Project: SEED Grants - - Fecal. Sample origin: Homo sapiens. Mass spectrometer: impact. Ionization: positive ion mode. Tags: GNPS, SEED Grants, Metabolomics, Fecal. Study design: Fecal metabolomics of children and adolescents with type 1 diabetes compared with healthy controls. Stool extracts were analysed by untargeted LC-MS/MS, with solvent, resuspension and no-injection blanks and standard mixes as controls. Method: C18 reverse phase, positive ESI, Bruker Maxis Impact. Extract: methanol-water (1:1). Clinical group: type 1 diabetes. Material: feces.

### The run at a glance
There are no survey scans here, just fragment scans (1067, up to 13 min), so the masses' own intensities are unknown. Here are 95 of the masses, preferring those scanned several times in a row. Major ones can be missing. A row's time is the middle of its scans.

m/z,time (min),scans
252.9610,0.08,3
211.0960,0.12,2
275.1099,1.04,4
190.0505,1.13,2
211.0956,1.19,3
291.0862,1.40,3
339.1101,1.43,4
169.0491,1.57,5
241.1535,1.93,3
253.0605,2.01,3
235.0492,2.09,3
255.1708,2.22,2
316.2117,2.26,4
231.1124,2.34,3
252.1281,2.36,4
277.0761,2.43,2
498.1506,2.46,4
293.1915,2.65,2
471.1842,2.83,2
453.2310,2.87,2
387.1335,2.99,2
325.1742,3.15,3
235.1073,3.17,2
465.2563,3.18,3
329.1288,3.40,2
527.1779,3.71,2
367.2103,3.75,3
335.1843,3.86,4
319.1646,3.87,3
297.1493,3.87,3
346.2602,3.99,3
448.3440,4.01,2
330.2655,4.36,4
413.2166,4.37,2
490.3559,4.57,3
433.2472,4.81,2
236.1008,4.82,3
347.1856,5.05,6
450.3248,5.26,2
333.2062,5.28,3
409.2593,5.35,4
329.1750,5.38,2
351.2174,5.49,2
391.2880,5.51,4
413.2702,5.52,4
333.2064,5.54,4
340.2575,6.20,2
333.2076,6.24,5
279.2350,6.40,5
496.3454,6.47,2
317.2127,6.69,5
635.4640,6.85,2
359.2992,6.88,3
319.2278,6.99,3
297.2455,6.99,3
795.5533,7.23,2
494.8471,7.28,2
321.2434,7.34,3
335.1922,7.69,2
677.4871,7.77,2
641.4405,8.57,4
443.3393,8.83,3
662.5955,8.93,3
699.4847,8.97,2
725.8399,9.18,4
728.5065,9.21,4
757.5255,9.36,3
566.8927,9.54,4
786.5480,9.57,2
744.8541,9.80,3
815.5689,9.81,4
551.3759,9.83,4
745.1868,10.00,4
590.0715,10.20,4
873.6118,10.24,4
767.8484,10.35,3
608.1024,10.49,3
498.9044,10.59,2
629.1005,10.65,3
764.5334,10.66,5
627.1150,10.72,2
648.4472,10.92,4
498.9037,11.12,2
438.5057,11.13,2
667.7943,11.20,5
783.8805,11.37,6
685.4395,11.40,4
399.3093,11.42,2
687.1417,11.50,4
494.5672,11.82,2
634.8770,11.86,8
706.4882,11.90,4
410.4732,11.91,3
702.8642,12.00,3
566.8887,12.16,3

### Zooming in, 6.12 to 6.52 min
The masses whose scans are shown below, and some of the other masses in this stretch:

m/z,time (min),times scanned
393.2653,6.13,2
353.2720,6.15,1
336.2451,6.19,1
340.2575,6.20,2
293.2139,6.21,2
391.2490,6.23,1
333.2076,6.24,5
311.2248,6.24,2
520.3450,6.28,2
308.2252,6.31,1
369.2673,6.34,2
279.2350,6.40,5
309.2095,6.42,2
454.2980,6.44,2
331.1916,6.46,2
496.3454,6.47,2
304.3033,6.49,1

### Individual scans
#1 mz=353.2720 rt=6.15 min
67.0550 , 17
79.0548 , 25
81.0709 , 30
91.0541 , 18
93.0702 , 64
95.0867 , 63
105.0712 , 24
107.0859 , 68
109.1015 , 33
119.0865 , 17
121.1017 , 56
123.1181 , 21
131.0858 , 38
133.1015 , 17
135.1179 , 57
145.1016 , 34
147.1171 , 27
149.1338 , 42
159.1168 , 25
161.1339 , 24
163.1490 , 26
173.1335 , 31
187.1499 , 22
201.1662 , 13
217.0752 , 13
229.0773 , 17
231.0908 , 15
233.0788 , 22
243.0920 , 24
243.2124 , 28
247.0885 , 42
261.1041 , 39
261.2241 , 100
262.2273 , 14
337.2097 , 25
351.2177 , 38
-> C21H37O4+; most likely C21H36O4 as [M+H]+. No structure assigned.

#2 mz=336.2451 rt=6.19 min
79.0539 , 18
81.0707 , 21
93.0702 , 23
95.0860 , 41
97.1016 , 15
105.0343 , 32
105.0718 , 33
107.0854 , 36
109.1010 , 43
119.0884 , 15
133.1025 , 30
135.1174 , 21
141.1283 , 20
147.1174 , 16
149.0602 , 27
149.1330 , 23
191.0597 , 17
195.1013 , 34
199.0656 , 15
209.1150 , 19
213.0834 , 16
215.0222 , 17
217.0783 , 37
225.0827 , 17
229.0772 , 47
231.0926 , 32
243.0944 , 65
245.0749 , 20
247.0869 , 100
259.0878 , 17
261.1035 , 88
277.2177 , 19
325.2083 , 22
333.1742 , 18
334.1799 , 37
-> Reads as calcium adduct ion (CaC15H38NO4+).

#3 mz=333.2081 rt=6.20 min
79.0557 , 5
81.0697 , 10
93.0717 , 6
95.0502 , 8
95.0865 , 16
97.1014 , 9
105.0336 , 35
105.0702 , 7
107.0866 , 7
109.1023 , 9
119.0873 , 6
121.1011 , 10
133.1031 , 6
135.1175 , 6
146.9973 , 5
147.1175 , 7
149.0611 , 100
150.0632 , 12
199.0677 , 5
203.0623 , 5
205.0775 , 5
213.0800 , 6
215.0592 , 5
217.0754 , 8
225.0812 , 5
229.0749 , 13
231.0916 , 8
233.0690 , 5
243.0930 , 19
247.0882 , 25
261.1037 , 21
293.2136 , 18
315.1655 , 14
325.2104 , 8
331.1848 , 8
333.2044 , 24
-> Composition C18H30NaO4+; not identified further. This ion alone may not settle the call.

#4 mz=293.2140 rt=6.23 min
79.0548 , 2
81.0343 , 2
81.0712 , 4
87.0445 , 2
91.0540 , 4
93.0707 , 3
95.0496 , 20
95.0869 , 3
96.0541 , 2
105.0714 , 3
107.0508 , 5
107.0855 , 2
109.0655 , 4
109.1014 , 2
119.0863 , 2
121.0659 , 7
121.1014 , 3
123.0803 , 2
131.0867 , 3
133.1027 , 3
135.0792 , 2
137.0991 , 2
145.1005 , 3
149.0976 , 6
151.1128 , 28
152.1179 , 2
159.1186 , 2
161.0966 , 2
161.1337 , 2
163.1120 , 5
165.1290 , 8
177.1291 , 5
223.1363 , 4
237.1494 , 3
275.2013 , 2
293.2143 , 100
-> Composition C18H29O3+; not identified further.

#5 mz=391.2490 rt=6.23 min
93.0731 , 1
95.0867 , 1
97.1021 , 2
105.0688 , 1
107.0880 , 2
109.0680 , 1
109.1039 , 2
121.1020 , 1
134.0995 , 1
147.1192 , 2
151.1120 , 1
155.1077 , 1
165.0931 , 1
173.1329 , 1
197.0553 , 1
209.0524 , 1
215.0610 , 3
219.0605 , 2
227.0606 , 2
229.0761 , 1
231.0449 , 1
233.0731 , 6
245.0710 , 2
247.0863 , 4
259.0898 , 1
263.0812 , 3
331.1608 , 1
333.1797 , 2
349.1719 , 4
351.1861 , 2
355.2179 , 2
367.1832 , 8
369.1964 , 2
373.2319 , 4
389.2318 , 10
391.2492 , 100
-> Ion formula probably C21H36NaO5+. This ion alone may not settle the call.

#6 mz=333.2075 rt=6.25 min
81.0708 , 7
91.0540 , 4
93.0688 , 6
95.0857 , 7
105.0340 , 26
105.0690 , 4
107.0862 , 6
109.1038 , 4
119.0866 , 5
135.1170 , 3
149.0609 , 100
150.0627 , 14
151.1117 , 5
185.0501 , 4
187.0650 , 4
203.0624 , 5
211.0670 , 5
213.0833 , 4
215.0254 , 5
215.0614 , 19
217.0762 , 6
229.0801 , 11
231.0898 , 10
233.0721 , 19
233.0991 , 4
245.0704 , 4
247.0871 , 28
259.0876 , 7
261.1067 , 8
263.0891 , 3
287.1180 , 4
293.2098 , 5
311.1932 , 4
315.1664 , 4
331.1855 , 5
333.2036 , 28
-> Ion formula probably C20H29O4+. This scan alone may not settle the call.

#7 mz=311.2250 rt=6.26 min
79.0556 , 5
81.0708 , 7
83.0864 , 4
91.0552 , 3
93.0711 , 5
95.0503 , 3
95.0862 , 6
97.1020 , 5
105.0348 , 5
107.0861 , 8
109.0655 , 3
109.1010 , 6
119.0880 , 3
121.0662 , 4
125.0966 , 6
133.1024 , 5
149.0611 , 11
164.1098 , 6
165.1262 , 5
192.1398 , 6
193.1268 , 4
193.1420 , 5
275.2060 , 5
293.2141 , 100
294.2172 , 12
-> Composition C18H31O4+; not identified further.

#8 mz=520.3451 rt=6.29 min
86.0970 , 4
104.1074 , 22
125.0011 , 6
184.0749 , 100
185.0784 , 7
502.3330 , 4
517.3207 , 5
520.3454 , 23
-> LPC 18:2, C26H50NO7P, [M+H]+; lysophosphatidylcholine by its class-specific fragments.

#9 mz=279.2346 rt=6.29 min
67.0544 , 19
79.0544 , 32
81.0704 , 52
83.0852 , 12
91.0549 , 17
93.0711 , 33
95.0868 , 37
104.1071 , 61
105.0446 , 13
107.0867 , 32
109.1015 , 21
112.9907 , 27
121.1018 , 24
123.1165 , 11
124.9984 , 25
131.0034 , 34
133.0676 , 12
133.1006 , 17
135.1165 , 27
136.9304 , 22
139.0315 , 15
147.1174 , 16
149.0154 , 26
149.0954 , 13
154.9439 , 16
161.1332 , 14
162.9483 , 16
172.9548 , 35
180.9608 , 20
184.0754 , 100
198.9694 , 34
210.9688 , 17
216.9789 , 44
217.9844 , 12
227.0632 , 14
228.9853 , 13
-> Fragments with one fitting formula: 107.0867 C8H11+, 95.0868 C7H11+, 93.0711 C7H9+, 83.0852 C6H11+. Formula: undetermined. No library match.

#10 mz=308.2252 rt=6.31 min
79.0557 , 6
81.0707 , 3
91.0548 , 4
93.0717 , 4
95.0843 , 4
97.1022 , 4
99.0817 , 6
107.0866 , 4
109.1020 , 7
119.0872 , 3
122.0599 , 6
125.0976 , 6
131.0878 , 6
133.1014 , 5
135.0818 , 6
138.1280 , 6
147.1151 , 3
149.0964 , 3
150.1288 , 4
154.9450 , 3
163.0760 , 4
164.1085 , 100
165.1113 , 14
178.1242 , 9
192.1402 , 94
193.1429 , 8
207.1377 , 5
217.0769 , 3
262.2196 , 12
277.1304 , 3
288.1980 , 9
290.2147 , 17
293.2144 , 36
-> Composition C18H30NO3+; not identified further.

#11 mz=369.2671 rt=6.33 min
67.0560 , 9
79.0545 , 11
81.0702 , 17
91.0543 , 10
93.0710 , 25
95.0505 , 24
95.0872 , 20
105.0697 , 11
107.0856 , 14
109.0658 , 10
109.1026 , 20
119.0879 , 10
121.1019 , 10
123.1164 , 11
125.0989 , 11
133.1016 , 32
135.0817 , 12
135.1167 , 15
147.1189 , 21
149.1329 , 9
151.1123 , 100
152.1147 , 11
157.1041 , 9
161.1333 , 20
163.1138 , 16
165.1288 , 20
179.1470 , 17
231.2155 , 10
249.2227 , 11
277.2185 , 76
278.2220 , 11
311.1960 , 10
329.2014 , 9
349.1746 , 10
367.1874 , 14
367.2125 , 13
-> Likely the lipid MG 18:3;O (C21H36O5, [M+H]+).

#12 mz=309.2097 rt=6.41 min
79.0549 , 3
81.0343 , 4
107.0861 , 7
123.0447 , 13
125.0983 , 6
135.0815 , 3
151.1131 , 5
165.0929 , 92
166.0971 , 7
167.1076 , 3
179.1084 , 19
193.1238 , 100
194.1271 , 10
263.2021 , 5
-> Composition C18H29O4+; not identified further.

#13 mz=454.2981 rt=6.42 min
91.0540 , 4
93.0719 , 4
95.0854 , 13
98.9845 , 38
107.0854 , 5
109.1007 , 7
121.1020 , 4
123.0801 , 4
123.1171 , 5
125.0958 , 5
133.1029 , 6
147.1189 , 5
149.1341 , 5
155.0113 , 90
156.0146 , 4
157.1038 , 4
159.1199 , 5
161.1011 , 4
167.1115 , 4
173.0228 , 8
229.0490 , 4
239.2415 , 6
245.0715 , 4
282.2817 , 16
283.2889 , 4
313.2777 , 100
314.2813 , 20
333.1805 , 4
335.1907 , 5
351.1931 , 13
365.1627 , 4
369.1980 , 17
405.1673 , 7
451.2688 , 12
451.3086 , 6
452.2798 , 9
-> Fragments are those of a lysophosphatidylethanolamine. Mass fits LPE 16:0, C21H44NO7P, as [M+H]+.

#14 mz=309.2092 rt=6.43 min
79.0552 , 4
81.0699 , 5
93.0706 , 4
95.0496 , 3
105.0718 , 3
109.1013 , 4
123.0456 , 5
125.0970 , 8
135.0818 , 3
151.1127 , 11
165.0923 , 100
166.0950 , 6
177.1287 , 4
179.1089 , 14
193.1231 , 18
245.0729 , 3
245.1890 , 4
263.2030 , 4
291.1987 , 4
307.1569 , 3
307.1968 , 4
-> Composition C18H29O4+; not identified further.

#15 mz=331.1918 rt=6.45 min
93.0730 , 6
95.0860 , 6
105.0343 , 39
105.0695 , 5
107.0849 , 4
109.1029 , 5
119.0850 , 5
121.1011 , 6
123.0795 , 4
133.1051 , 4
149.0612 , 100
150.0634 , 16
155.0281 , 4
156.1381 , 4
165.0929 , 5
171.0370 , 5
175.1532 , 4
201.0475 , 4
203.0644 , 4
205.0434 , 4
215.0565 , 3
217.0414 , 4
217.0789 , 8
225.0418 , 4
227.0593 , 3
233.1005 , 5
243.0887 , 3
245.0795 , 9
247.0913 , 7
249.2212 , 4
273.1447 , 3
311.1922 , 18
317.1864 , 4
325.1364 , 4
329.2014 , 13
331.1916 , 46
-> C18H28NaO4+; most likely C18H28O4 as [M+Na]+. No structure assigned. This ion alone may not settle the call.

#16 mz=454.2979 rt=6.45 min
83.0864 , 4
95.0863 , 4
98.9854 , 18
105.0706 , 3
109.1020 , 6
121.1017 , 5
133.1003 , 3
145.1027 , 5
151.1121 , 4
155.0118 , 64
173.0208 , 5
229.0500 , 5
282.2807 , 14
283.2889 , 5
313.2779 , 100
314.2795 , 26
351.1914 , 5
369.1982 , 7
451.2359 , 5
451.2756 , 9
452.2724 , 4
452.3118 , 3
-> lysophosphatidylethanolamine; LPE 16:0; C21H44NO7P; [M+H]+.

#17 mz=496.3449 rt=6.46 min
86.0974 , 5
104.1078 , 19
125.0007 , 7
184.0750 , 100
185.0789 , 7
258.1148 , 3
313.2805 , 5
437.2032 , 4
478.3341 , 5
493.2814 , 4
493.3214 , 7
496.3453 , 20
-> Level 3: LPC 16:0 | C24H50NO7P | [M+H]+. The spectrum gives chain length, not branching or attachment site.

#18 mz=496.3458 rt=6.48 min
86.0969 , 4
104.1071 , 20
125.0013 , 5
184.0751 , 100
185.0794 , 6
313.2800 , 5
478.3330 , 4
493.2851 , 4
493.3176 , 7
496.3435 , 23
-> [M+H]+ of LPC 16:0, C24H50NO7P (rule-based lipid annotation). The spectrum gives chain length, not branching or attachment site.

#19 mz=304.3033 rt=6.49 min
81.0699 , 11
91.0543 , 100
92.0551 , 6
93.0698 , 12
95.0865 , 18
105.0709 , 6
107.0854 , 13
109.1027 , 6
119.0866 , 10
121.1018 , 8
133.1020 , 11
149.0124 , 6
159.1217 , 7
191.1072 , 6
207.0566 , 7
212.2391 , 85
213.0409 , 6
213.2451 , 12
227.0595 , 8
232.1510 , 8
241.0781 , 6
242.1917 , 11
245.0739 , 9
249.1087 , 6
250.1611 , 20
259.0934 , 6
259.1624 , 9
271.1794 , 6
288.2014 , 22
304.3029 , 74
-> Composition C21H38N+; not identified further.

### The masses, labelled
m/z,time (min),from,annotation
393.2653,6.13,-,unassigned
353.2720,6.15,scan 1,probably C21H36O4 [M+H]+
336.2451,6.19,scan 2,probably a calcium adduct ion
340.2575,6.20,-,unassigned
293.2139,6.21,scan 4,C18H29O3+
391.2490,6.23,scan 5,tentatively C21H36NaO5+
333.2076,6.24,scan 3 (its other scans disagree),probably C18H30NaO4+
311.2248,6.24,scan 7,C18H31O4+
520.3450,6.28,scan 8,"LPC 18:2, C26H50NO7P [M+H]+"
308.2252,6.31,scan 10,C18H30NO3+
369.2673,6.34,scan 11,"likely MG 18:3;O, C21H36O5 [M+H]+"
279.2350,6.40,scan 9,unassigned
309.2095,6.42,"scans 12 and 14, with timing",probably [M+H]+ of the molecule that gives 331.1916 (C18H28O4)
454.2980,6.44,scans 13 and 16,"LPE 16:0, C21H44NO7P [M+H]+"
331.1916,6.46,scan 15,probably C18H28O4 [M+Na]+
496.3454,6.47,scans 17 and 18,"LPC 16:0, C24H50NO7P [M+H]+"
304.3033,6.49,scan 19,C21H38N+

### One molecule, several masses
- At 6.46 min, 2 masses probably come from one molecule, C18H28O4: 331.1916 [M+Na]+ and 309.2095 [M+H]+.